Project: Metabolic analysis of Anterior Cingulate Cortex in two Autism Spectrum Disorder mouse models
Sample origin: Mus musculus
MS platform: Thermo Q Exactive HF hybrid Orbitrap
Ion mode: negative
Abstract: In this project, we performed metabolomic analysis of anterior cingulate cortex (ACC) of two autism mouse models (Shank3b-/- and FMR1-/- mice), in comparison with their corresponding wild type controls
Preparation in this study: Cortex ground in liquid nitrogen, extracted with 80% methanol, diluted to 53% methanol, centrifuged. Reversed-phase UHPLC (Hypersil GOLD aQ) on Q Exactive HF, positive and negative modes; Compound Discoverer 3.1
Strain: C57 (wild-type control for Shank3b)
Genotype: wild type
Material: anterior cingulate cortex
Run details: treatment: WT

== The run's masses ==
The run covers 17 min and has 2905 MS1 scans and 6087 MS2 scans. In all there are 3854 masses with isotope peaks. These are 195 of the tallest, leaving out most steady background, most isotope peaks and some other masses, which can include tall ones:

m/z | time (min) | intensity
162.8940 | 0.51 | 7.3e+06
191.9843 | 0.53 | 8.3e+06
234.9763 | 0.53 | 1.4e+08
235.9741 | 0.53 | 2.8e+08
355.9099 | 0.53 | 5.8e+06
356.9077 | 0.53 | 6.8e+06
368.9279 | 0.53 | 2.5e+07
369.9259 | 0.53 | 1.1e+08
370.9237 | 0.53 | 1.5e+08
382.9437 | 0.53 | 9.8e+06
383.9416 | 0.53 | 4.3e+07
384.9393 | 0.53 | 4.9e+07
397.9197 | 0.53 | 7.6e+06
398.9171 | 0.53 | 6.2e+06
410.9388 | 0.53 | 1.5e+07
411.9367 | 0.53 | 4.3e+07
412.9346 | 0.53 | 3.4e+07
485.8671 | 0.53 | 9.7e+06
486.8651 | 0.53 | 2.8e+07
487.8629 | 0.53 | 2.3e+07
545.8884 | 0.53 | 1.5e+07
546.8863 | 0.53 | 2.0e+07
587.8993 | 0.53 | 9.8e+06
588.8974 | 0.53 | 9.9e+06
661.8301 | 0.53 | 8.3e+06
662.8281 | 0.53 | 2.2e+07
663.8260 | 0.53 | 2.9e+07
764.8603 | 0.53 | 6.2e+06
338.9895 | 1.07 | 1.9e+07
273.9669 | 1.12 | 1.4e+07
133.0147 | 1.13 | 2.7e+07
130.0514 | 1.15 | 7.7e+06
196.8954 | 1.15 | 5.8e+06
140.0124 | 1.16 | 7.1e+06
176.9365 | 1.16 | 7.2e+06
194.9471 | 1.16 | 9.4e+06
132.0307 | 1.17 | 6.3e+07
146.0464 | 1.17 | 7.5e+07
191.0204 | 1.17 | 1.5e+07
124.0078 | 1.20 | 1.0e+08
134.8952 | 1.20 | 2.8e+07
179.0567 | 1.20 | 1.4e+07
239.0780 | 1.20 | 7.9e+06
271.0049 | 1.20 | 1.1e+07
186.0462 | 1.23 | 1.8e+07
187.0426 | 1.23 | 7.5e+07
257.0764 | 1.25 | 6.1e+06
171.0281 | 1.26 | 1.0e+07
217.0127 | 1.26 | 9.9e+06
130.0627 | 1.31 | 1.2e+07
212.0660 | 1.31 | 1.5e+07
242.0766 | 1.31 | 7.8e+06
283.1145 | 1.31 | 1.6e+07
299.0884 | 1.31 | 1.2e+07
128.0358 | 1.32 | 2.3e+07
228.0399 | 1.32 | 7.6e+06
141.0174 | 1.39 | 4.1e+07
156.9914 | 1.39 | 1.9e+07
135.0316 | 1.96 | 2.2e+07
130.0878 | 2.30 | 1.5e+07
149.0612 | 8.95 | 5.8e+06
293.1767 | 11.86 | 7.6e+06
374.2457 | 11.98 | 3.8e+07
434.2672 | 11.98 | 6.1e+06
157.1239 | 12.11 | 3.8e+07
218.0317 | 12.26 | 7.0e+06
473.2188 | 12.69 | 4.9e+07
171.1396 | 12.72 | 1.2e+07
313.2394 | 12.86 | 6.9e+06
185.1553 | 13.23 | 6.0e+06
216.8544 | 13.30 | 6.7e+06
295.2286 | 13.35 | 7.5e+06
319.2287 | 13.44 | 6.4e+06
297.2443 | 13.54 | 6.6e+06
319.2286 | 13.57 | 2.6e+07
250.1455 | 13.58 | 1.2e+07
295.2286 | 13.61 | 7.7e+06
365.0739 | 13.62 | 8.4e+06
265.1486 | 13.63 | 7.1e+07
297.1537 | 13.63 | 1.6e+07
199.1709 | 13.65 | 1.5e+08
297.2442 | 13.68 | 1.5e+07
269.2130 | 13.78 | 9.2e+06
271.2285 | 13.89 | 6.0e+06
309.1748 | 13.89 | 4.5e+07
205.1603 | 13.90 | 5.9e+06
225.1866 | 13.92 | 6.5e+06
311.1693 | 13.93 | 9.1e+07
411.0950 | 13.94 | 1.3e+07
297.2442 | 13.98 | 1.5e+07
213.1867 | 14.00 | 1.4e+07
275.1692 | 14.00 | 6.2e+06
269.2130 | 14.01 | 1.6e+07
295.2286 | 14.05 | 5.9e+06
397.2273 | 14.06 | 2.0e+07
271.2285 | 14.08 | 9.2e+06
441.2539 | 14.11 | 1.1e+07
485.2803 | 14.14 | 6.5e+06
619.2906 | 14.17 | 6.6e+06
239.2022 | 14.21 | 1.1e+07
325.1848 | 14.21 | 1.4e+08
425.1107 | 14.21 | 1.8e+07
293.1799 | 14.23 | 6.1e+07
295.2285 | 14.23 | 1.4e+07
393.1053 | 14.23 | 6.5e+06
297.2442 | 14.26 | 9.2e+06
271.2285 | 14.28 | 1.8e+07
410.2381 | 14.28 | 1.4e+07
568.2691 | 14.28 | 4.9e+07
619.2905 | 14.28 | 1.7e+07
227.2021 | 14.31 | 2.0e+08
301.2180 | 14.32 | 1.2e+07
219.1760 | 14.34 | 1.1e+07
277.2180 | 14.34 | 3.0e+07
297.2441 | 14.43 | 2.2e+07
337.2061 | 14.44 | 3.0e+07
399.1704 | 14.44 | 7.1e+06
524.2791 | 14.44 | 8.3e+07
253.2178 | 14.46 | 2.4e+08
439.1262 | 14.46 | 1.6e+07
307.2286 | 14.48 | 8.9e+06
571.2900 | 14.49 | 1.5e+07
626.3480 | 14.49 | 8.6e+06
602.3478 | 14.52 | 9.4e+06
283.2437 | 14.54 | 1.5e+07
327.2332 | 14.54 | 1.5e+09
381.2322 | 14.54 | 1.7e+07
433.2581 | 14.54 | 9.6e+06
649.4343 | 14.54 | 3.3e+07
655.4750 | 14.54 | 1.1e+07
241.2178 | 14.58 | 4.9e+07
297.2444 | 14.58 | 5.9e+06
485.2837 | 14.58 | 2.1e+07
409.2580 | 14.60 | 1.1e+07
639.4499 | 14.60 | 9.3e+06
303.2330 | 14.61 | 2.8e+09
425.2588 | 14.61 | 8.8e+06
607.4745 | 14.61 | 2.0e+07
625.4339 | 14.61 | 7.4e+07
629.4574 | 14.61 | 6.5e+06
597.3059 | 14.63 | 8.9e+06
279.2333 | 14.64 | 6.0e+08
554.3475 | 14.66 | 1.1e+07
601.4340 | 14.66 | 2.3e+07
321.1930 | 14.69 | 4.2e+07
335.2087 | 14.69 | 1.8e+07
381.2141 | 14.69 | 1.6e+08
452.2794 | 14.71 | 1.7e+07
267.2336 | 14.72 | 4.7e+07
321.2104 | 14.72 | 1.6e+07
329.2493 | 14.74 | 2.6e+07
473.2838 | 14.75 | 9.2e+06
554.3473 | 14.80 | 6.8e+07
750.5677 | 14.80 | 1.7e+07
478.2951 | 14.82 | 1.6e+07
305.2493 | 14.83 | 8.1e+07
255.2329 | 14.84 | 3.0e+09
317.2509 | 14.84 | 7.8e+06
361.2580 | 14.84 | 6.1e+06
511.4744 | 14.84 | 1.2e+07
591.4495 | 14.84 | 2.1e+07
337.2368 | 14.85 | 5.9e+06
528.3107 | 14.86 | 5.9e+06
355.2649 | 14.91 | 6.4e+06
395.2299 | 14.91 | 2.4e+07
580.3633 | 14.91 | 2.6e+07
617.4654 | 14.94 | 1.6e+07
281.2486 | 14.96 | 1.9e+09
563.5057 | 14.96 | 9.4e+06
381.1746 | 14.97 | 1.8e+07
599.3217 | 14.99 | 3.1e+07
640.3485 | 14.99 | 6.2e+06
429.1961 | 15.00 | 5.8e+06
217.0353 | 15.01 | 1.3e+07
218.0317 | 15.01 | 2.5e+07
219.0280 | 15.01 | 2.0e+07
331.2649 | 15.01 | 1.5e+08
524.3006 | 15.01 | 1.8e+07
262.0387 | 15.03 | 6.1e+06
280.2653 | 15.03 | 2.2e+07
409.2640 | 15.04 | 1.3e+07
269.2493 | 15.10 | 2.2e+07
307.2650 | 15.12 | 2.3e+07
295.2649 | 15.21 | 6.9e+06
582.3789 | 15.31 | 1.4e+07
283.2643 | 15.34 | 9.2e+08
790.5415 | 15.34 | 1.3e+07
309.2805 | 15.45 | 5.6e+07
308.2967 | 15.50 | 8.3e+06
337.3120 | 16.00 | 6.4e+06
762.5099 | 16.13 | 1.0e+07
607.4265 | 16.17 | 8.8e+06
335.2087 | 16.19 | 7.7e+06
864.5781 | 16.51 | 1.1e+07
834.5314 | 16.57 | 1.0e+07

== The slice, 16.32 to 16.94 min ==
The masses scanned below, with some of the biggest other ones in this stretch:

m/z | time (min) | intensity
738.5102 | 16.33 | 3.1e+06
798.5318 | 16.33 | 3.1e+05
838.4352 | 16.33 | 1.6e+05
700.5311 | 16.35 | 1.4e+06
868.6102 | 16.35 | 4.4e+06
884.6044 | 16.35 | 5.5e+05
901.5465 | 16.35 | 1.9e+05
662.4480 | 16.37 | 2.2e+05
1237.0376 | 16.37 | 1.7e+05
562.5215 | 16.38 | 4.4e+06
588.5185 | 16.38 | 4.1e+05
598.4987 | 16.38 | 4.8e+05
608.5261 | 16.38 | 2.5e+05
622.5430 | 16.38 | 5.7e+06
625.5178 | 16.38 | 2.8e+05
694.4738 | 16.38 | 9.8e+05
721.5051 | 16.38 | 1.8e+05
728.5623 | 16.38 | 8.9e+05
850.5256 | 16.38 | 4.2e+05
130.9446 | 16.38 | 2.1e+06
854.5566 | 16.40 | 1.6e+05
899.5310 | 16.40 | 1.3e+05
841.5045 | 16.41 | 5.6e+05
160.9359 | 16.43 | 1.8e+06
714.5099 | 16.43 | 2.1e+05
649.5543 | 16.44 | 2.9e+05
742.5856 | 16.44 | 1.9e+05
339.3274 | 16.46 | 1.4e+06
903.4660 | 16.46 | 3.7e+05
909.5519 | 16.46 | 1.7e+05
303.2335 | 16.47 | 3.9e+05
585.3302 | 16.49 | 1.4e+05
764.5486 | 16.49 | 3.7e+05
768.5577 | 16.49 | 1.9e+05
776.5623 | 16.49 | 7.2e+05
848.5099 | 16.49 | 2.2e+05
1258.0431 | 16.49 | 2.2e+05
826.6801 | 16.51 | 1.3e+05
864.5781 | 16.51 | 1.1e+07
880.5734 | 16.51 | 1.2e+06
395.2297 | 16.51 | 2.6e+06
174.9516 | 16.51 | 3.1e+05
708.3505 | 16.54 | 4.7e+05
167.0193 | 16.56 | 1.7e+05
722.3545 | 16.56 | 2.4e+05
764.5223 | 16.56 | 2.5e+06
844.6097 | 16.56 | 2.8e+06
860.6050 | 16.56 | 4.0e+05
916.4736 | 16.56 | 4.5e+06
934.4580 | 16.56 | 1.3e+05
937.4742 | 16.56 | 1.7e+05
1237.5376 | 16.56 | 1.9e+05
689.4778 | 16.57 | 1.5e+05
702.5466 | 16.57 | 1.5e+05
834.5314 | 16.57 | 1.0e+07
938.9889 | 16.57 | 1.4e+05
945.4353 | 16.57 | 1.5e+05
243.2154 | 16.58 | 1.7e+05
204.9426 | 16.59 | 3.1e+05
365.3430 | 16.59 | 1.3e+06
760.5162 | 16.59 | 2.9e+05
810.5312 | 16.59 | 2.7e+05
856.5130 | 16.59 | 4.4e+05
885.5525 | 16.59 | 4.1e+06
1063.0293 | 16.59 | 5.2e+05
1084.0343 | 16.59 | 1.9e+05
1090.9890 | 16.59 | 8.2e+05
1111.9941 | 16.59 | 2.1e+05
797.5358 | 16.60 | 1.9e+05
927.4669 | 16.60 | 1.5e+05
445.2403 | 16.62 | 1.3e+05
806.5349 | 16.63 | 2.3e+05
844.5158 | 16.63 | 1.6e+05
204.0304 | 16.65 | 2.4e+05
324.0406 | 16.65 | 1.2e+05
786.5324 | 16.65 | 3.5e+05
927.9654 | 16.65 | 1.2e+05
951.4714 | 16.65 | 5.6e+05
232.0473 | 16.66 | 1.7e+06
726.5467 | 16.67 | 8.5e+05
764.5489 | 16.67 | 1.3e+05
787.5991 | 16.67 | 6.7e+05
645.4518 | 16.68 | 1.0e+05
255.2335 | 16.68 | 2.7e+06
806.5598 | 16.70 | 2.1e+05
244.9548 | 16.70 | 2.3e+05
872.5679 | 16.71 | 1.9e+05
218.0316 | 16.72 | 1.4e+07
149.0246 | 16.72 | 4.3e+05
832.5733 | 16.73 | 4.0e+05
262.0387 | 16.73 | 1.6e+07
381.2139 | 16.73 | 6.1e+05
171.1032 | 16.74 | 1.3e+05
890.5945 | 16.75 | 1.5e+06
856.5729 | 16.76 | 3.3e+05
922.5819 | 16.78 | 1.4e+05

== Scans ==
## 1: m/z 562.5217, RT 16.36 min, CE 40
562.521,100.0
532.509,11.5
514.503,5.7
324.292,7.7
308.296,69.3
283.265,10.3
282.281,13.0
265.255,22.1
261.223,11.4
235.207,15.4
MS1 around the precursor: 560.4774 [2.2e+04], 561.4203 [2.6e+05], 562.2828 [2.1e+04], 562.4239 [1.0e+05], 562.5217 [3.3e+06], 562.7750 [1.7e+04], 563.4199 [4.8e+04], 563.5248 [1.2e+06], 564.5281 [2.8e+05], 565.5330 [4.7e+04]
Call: Composition C36H68NO3-; not identified further. Confidence 1.00.
Assigned peaks: 235.207 = C16H27O- | 261.223 = C18H29O- | 265.255 = C18H33O- | 282.281 = C18H36NO- | 283.265 = C18H35O2- | 308.296 = C20H38NO- | 324.292 = C20H38NO2- | 562.521 = precursor

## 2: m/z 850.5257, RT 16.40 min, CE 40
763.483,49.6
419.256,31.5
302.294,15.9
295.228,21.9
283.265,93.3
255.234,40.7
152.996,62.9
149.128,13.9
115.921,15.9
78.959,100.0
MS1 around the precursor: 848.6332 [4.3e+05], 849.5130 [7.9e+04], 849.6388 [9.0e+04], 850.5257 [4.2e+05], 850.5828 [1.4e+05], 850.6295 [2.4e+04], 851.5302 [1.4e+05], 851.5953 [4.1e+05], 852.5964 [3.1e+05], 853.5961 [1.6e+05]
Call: C46H77NO11P-; most likely C46H78NO11P as [M-H]-. No structure assigned. Confidence 0.91. Likely class: Glycerophospholipids.
Assigned peaks: 78.959 = O3P- | 152.996 = C3H6O5P- | 255.234 = C16H31O2- | 283.265 = C18H35O2- | 295.228 = C18H31O3-

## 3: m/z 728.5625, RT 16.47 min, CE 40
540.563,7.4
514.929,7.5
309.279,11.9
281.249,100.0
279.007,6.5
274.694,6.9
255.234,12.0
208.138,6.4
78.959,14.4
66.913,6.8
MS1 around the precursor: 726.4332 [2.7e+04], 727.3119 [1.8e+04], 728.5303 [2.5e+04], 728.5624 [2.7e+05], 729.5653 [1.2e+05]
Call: C41H79NO7P-; most likely C41H80NO7P as [M-H]-. No structure assigned. Confidence 0.90. Likely class: Glycerophospholipids.
Assigned peaks: 78.959 = O3P- | 255.234 = C16H31O2- | 281.249 = C18H33O2-

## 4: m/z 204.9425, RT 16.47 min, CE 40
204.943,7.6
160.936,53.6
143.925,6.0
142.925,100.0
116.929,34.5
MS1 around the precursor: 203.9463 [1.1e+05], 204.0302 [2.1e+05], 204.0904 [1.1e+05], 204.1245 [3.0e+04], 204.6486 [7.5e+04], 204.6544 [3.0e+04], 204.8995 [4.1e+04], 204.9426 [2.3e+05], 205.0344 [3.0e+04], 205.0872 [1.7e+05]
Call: Likely inorganic or metal-containing ion. Confidence 0.80. The spectrum may be mixed.

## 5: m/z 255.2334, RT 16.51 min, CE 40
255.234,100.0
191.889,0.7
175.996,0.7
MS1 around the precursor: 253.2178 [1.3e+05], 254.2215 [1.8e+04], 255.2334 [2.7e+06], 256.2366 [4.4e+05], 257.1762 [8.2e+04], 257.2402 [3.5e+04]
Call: Best ion formula, uncertain: C16H31O2-. This scan alone may not settle the call.

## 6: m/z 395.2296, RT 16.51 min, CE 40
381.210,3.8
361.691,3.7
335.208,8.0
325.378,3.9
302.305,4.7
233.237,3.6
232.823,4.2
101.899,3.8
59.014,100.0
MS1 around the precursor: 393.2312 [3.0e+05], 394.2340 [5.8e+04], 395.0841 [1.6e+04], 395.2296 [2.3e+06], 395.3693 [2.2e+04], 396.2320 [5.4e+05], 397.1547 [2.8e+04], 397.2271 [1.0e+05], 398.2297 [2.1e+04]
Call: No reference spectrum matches. Tentative formulas, best first: C18H35O9-, score 0.33.

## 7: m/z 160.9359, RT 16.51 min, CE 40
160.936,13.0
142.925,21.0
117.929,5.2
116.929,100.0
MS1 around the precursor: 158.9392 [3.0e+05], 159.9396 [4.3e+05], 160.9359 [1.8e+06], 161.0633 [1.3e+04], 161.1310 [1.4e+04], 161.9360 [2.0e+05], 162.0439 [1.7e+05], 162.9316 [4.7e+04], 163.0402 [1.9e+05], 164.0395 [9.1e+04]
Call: Likely inorganic or metal-containing ion. Confidence 0.80.

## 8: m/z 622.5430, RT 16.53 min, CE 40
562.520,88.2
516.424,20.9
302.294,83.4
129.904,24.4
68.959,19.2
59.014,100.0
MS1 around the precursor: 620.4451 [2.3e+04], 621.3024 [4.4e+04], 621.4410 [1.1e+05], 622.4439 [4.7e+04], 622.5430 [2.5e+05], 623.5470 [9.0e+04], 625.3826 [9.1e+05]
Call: Appears at about the same time as scan 1, and the two masses fit one molecule, C36H69NO3, as [M-H]- there and [M+CH3COO]- here. That would make the ion C38H72NO5-.

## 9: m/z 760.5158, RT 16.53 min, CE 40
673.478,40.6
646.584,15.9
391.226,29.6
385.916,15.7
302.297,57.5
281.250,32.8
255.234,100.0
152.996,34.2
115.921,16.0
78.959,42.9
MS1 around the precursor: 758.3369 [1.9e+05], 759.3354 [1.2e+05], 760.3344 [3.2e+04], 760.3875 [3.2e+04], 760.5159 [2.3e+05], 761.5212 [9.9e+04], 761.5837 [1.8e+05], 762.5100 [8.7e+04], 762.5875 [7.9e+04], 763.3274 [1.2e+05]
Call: Composition C40H75NO10P-; not identified further. Confidence 1.00. Likely class: Glycerophospholipids.
Assigned peaks: 78.959 = O3P- | 152.996 = C3H6O5P- | 255.234 = C16H31O2- | 281.250 = C18H33O2- | 391.226 = C19H36O6P-

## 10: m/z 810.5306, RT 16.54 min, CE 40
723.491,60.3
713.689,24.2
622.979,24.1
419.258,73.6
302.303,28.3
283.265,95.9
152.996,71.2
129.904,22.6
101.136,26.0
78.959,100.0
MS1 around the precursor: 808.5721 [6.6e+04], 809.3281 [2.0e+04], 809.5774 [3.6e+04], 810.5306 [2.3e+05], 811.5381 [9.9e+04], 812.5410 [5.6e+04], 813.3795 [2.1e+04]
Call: Best ion formula, uncertain: C44H77NO10P-. Confidence 0.80. Likely class: Glycerophospholipids. This scan alone may not settle the call.
Assigned peaks: 78.959 = O3P- | 152.996 = C3H6O5P- | 283.265 = C18H35O2- | 419.258 = C21H40O6P-

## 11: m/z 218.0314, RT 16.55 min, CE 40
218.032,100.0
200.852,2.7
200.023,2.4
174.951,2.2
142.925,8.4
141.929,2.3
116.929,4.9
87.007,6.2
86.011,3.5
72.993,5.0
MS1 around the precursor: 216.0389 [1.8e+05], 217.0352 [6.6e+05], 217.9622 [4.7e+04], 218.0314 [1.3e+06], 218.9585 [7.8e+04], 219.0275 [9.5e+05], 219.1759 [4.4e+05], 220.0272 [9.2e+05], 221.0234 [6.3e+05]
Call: Likely inorganic or metal-containing ion. This scan alone may not settle the call. Confidence 0.78.

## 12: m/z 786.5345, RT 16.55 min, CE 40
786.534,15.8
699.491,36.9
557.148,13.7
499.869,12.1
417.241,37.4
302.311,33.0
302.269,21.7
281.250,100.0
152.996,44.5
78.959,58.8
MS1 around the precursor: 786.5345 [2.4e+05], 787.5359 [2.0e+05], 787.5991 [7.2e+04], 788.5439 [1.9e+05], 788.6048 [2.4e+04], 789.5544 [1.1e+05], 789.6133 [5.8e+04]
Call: C42H77NO10P-; most likely C42H78NO10P as [M-H]-. No structure assigned. Confidence 0.96. Likely class: Glycerophospholipids.
Assigned peaks: 78.959 = O3P- | 152.996 = C3H6O5P- | 281.250 = C18H33O2- | 786.534 = precursor

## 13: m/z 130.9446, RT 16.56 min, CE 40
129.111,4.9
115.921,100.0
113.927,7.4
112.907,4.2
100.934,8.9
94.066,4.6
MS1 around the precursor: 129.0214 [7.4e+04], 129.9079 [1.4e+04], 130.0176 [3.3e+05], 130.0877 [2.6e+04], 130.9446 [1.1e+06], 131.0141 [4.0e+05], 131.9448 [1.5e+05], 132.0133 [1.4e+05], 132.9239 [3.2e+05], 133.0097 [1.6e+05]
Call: Likely inorganic or metal-containing ion. Confidence 0.80.

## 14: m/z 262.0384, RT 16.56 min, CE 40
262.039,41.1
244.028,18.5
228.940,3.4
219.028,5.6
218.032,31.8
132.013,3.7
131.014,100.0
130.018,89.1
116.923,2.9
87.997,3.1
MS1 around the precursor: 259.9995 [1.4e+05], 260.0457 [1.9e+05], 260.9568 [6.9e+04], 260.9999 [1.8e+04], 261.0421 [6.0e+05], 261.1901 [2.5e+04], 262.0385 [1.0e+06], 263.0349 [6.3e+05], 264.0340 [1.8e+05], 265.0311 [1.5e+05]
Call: Likely metal adduct ion. Confidence 0.60.

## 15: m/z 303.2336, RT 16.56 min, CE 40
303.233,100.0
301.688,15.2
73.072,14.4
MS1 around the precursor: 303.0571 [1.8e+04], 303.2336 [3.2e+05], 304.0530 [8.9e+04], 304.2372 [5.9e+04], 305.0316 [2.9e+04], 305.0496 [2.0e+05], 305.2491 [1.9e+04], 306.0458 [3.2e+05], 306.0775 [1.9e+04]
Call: Composition C20H31O2-; not identified further. This scan alone may not settle the call.

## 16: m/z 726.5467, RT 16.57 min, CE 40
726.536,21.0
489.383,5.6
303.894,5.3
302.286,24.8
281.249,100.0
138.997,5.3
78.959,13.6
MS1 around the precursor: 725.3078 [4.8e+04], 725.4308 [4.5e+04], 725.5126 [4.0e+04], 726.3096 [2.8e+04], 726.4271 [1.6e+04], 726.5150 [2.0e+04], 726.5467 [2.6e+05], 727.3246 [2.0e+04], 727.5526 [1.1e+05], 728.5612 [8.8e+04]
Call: Tentatively the lipid PE O-36:3 (C41H78NO7P, [M-H]-). Confidence 0.53.
Assigned peaks: 78.959 = O3P- | 281.249 = C18H33O2- | 302.286 = C21H36N-

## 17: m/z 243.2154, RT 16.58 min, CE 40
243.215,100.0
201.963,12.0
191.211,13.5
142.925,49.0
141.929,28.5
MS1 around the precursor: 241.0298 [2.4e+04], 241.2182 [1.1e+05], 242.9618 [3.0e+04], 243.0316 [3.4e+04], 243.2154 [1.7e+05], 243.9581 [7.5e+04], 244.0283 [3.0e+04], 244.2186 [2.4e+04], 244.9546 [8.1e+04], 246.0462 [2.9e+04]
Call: Best ion formula, uncertain: C15H29O2-. The selected precursor is its M+2 isotope peak.

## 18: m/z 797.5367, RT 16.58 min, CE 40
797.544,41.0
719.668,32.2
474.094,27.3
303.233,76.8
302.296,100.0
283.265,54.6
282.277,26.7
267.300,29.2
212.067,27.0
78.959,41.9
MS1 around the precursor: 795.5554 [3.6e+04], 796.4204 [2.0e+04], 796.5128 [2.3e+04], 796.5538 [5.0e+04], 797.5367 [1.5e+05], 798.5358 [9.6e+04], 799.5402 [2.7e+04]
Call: Best ion formula, uncertain: C44H78O10P-.

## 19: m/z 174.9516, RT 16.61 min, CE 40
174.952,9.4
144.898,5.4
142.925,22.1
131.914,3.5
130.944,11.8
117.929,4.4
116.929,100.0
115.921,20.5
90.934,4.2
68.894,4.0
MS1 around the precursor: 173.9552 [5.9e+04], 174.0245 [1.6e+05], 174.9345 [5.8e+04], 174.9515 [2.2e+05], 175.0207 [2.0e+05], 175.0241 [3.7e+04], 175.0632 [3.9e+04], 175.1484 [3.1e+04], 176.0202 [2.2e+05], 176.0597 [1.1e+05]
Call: Likely inorganic or metal-containing ion. Confidence 0.80. The spectrum may be mixed.

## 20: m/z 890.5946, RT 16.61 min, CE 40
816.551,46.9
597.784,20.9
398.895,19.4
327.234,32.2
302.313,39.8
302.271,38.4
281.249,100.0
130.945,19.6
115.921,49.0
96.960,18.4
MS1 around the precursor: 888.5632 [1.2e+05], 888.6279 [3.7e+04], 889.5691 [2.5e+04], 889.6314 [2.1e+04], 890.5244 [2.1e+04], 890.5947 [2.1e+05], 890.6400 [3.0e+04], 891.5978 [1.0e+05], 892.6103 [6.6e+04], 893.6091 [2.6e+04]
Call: Best ion formula, uncertain: C50H85NO10P-.

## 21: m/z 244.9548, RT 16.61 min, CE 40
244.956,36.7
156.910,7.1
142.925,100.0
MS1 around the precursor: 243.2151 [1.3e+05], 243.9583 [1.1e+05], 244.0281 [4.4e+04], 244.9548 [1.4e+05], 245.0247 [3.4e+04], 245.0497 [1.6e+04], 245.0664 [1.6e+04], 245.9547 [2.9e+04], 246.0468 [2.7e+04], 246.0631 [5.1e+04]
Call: Likely inorganic or metal-containing ion. This scan alone may not settle the call. Confidence 0.78.

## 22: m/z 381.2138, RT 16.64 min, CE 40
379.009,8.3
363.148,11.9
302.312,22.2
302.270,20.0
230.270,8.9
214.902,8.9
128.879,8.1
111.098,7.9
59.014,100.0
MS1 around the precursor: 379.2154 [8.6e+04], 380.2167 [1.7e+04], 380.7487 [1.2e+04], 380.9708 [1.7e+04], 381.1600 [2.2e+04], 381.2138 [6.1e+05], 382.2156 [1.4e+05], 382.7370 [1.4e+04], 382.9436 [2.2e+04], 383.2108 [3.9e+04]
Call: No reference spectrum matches. Tentative formulas, best first: C17H33O9-, score 0.13.

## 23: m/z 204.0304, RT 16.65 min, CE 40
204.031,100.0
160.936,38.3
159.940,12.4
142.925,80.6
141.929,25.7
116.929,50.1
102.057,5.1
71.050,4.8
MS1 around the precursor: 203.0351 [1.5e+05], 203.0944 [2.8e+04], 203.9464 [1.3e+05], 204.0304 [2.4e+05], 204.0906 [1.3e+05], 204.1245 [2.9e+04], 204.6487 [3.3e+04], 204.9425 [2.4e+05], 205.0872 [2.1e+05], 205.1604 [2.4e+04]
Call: Likely inorganic or metal-containing ion. Confidence 0.80. The spectrum may be mixed.

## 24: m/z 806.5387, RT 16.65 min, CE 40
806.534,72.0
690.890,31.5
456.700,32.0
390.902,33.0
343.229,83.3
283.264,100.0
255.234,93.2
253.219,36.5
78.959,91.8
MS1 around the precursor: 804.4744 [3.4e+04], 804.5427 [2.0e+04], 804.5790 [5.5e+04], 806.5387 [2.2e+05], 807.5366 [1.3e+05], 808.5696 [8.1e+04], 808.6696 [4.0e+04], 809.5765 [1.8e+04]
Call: Likely the lipid PE 40:6;O (C45H78NO9P, [M-H]-). Confidence 0.89.
Assigned peaks: 78.959 = O3P- | 253.219 = C16H29O2- | 255.234 = C16H31O2- | 283.264 = C18H35O2- | 343.229 = C22H31O3- | 806.534 = precursor

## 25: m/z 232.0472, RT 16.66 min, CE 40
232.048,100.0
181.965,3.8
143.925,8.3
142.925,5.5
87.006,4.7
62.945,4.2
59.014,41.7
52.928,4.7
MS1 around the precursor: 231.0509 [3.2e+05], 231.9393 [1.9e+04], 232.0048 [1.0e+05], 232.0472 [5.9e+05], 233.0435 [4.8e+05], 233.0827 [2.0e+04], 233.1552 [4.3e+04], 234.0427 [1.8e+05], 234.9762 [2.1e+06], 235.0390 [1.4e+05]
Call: Best ion formula, uncertain: C8H10NO7-. This scan alone may not settle the call. Confidence 0.69.
Assigned peaks: 59.014 = C2H3O2- | 232.048 = precursor
Ranked candidates for C8H11NO7 [M-H]-: 2,3-diacetyloxy-4-amino-4-oxobutanoic acid, CC(=O)OC(C(N)=O)C(OC(C)=O)C(=O)O (15%) | CC(=O)OC1COC2C(O[N+](=O)[O-])COC12 (3%) | something else (82%)

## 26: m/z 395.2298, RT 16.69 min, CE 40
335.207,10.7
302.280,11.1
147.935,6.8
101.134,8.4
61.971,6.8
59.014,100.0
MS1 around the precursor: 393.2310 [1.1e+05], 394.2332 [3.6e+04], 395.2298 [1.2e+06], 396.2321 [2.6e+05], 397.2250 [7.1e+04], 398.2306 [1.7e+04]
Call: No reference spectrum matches. Tentative formulas, best first: C18H35O9-, score 0.77. Assuming C18H35O9-: peaks explained: 101.134 C7H17-, 59.014 C2H3O2-. Neutral losses: C2H4O2 to 335.207.

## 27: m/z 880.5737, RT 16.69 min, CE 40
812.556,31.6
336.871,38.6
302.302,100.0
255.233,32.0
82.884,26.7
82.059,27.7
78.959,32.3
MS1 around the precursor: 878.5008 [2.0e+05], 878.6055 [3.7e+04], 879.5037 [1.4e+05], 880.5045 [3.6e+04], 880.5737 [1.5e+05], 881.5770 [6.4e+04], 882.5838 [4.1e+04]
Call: Best ion formula, uncertain: C48H83NO11P-. This scan alone may not settle the call. Some main peaks are unassigned, so the spectrum may be mixed.

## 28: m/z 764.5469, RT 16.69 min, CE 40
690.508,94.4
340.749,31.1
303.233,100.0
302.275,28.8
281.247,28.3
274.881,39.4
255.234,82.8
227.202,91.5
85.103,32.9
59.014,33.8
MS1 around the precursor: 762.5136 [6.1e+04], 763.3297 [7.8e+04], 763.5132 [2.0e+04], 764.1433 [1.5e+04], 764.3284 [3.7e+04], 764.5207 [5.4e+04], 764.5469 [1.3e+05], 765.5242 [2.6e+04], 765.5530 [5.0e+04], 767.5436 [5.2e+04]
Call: PC 14:0_16:0, C38H76NO8P, [M+CH3COO]-; phosphatidylcholine by its class-specific fragments.
Assigned peaks: 59.014 = C2H3O2- | 85.103 = C6H13- | 227.202 = C14H27O2- | 255.234 = C16H31O2- | 303.233 = C20H31O2- | 690.508 = C37H73NO8P- loss of C3H6O2

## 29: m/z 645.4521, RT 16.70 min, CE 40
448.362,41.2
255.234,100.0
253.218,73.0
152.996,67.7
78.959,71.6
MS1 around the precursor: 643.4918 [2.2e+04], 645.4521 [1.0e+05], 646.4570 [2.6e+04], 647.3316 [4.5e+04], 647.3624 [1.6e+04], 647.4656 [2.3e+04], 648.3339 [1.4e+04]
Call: [M-H]- of PA 16:0_16:1, C35H67O8P (rule-based lipid annotation).
Assigned peaks: 78.959 = O3P- | 152.996 = C3H6O5P- | 253.218 = C16H29O2- | 255.234 = C16H31O2-

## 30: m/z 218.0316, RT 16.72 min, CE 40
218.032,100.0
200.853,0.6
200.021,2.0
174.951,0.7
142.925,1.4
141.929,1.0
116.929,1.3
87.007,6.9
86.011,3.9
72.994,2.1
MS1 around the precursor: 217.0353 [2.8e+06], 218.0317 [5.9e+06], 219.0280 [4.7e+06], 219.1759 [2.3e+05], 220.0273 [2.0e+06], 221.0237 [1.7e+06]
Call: Likely inorganic or metal-containing ion. This scan alone may not settle the call. Confidence 0.78.

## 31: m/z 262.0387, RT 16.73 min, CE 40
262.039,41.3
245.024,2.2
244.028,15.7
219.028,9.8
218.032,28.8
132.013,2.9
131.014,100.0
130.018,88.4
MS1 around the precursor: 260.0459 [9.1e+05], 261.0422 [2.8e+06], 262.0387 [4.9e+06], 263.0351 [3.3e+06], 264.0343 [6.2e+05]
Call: Likely metal adduct ion. Confidence 0.60.

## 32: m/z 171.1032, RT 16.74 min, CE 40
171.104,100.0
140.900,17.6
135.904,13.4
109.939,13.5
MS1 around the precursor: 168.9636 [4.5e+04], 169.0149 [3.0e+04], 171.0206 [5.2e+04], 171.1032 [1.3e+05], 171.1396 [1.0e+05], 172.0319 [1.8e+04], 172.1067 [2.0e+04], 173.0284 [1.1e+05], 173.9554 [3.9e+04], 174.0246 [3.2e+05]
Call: Best ion formula, uncertain: C9H15O3-. The spectrum may be mixed.

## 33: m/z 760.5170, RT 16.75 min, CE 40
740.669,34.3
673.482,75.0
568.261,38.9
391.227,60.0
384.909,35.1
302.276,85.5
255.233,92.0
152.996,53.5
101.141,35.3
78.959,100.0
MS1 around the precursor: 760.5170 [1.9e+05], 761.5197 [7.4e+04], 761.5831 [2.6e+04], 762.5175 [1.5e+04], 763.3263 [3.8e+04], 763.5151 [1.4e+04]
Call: Likely the lipid PS 34:1 (C40H76NO10P, [M-H]-). Confidence 0.72.
Assigned peaks: 78.959 = O3P- | 152.996 = C3H6O5P- | 255.233 = C16H31O2- | 391.227 = C19H36O6P- | 673.482 = C37H70O8P- loss of C3H5NO2

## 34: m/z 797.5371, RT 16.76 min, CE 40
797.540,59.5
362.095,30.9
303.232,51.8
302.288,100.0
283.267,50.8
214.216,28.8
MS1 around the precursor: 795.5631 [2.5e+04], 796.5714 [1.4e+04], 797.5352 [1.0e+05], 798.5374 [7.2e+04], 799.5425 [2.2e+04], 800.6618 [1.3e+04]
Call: Best ion formula, uncertain: C44H78O10P-. Some main peaks are unassigned, so the spectrum may be mixed.

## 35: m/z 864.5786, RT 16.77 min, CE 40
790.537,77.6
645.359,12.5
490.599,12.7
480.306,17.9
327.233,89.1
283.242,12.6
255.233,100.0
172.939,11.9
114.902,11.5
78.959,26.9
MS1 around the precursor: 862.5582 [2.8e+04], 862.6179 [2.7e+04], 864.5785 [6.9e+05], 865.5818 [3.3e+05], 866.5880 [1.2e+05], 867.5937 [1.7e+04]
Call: Composition C48H83NO10P-; not identified further. This scan alone may not settle the call.

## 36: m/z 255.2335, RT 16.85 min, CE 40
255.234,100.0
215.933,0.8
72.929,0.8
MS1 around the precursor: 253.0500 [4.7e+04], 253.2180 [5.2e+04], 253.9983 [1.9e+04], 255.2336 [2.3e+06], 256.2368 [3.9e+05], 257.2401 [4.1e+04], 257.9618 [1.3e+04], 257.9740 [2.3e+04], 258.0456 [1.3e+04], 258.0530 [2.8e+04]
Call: Best ion formula, uncertain: C16H31O2-. This scan alone may not settle the call.

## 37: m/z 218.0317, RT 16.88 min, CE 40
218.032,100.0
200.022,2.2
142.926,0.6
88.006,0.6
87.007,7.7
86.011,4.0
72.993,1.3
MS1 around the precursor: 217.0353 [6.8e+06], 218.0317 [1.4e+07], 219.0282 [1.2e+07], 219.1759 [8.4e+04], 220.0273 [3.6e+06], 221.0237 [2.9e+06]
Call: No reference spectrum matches. No confident formula. Neutral losses: H2O to 200.022.

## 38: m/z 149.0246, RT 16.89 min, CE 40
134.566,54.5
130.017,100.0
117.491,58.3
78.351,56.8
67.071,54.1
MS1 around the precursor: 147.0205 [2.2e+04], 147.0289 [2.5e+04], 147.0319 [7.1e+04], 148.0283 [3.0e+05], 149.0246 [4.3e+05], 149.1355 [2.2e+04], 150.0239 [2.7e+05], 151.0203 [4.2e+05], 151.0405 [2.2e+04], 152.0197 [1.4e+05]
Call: Best ion formula, uncertain: C8H5O3-. This scan alone may not settle the call. Some main peaks are unassigned, so the spectrum may be mixed.

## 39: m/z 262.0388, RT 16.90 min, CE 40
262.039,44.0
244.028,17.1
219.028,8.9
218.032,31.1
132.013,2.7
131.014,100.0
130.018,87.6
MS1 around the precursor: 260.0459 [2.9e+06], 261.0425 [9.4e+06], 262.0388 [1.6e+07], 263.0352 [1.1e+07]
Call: Likely metal adduct ion. Confidence 0.60.

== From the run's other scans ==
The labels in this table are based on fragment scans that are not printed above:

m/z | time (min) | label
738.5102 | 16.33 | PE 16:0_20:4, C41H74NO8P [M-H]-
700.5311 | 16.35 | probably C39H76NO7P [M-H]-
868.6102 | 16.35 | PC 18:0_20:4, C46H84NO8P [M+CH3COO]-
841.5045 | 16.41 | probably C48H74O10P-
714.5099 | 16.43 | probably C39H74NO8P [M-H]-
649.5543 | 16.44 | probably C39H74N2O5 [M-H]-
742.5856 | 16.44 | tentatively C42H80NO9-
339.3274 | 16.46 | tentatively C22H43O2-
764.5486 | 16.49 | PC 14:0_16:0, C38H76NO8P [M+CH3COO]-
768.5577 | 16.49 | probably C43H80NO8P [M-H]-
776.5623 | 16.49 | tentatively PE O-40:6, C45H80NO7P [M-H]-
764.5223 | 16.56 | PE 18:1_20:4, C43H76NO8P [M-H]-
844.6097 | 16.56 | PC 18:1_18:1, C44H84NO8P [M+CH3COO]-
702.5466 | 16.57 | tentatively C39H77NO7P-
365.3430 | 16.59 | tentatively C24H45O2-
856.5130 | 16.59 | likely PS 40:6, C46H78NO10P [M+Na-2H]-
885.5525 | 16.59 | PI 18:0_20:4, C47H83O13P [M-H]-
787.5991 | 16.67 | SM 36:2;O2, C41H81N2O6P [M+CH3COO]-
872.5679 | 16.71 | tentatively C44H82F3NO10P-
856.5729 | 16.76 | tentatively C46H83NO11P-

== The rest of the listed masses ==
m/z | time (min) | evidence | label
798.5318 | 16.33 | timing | probably [M+CH3COO]- of the molecule that gives 738.5102 (PE 16:0_20:4)
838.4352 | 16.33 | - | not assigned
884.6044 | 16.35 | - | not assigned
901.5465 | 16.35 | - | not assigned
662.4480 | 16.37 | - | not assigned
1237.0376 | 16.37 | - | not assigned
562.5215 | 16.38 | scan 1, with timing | probably [M-H]- of the molecule that gives 622.5430 (tentatively C36H69NO3)
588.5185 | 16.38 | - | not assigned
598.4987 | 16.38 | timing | probably [M+Cl]- of the molecule that gives 622.5430 (tentatively C36H69NO3)
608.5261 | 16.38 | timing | probably [M+HCOO]- of the molecule that gives 622.5430 (tentatively C36H69NO3)
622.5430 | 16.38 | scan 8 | tentatively C38H72NO5-, which with 562.5215, 608.5261, 598.4987 and 625.5178 fits [M+CH3COO]- of C36H69NO3
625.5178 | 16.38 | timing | probably [M+NO3]- of the molecule that gives 622.5430 (tentatively C36H69NO3)
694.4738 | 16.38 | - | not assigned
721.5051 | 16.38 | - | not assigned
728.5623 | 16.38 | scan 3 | probably C41H80NO7P [M-H]-
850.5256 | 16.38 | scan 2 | probably C46H78NO11P [M-H]-
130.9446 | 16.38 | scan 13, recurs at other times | probably an inorganic or metal-containing ion (perhaps background, or a peak's tail)
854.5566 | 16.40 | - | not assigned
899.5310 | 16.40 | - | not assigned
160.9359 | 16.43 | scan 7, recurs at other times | probably an inorganic or metal-containing ion (perhaps background, or a peak's tail)
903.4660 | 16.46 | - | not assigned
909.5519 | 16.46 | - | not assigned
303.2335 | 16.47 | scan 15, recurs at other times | probably C20H31O2- (perhaps background, or a peak's tail)
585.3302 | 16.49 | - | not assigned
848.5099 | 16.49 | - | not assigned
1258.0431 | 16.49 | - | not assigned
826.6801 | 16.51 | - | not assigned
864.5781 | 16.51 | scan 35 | probably C48H83NO10P-
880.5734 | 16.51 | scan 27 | tentatively C48H83NO11P- (the spectrum may be mixed)
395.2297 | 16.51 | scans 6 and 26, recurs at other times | not assigned (perhaps background, or a peak's tail)
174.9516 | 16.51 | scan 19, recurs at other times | probably an inorganic or metal-containing ion (perhaps background, or a peak's tail)
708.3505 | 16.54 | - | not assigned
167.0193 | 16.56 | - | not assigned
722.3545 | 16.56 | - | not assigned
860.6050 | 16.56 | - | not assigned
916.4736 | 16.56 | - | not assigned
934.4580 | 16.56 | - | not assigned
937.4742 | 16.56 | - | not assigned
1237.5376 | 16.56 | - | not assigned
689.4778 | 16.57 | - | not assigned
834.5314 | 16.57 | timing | probably [M-H]- of the molecule that gives 856.5130 (likely PS 40:6)
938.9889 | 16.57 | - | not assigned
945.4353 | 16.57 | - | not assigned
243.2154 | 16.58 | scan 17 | perhaps an isotope peak of C15H29O2-
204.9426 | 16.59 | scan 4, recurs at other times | probably an inorganic or metal-containing ion (perhaps background, or a peak's tail)
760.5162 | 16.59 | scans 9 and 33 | likely PS 34:1, C40H76NO10P [M-H]-
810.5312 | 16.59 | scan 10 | tentatively C44H77NO10P-
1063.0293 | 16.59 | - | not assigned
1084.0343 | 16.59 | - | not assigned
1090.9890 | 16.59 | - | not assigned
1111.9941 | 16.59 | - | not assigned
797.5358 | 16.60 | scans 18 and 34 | tentatively C44H78O10P-
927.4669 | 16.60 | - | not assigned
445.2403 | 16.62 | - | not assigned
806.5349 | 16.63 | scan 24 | likely PE 40:6;O, C45H78NO9P [M-H]-
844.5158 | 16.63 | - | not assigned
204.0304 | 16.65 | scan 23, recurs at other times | probably an inorganic or metal-containing ion (perhaps background, or a peak's tail)
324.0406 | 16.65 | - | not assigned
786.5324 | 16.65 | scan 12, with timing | probably C42H78NO10P [M-H]-, though it may just be [M-H+CH3COONa]- of the molecule that gives 764.5489 (PC 14:0_16:0)
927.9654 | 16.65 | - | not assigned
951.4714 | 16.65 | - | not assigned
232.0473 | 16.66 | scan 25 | tentatively C8H10NO7-
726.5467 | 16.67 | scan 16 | tentatively PE O-36:3, C41H78NO7P [M-H]-
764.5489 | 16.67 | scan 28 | PC 14:0_16:0, C38H76NO8P [M+CH3COO]-
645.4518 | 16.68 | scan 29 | PA 16:0_16:1, C35H67O8P [M-H]-
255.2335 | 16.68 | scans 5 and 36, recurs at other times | tentatively C16H31O2- (perhaps background, or a peak's tail)
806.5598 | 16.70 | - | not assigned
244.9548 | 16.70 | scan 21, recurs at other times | probably an inorganic or metal-containing ion (perhaps background, or a peak's tail)
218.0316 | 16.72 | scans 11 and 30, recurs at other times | probably an inorganic or metal-containing ion (perhaps background, or a peak's tail)
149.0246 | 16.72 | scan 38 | tentatively C8H5O3- (the spectrum may be mixed)
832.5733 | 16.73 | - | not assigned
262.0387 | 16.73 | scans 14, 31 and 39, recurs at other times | probably a metal adduct ion (perhaps background, or a peak's tail)
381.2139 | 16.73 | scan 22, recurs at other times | not assigned (perhaps background, or a peak's tail)
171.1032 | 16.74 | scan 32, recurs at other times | tentatively C9H15O3- (the spectrum may be mixed) (perhaps background, or a peak's tail)
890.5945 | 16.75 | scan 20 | tentatively C50H85NO10P-
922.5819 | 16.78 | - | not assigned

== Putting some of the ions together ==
- At 16.33 min, 2 masses probably come from one molecule, PE 16:0_20:4 (C41H74NO8P): 738.5102 [M-H]- and 798.5318 [M+CH3COO]-.
- At 16.38 min, 5 masses probably come from one molecule, C36H69NO3: 622.5430 [M+CH3COO]-, 562.5215 [M-H]-, 608.5261 [M+HCOO]-, 598.4987 [M+Cl]- and 625.5178 [M+NO3]-.
- At 16.59 min, 2 masses probably come from one molecule, likely PS 40:6 (C46H78NO10P): 856.5130 [M+Na-2H]- and 834.5314 [M-H]-.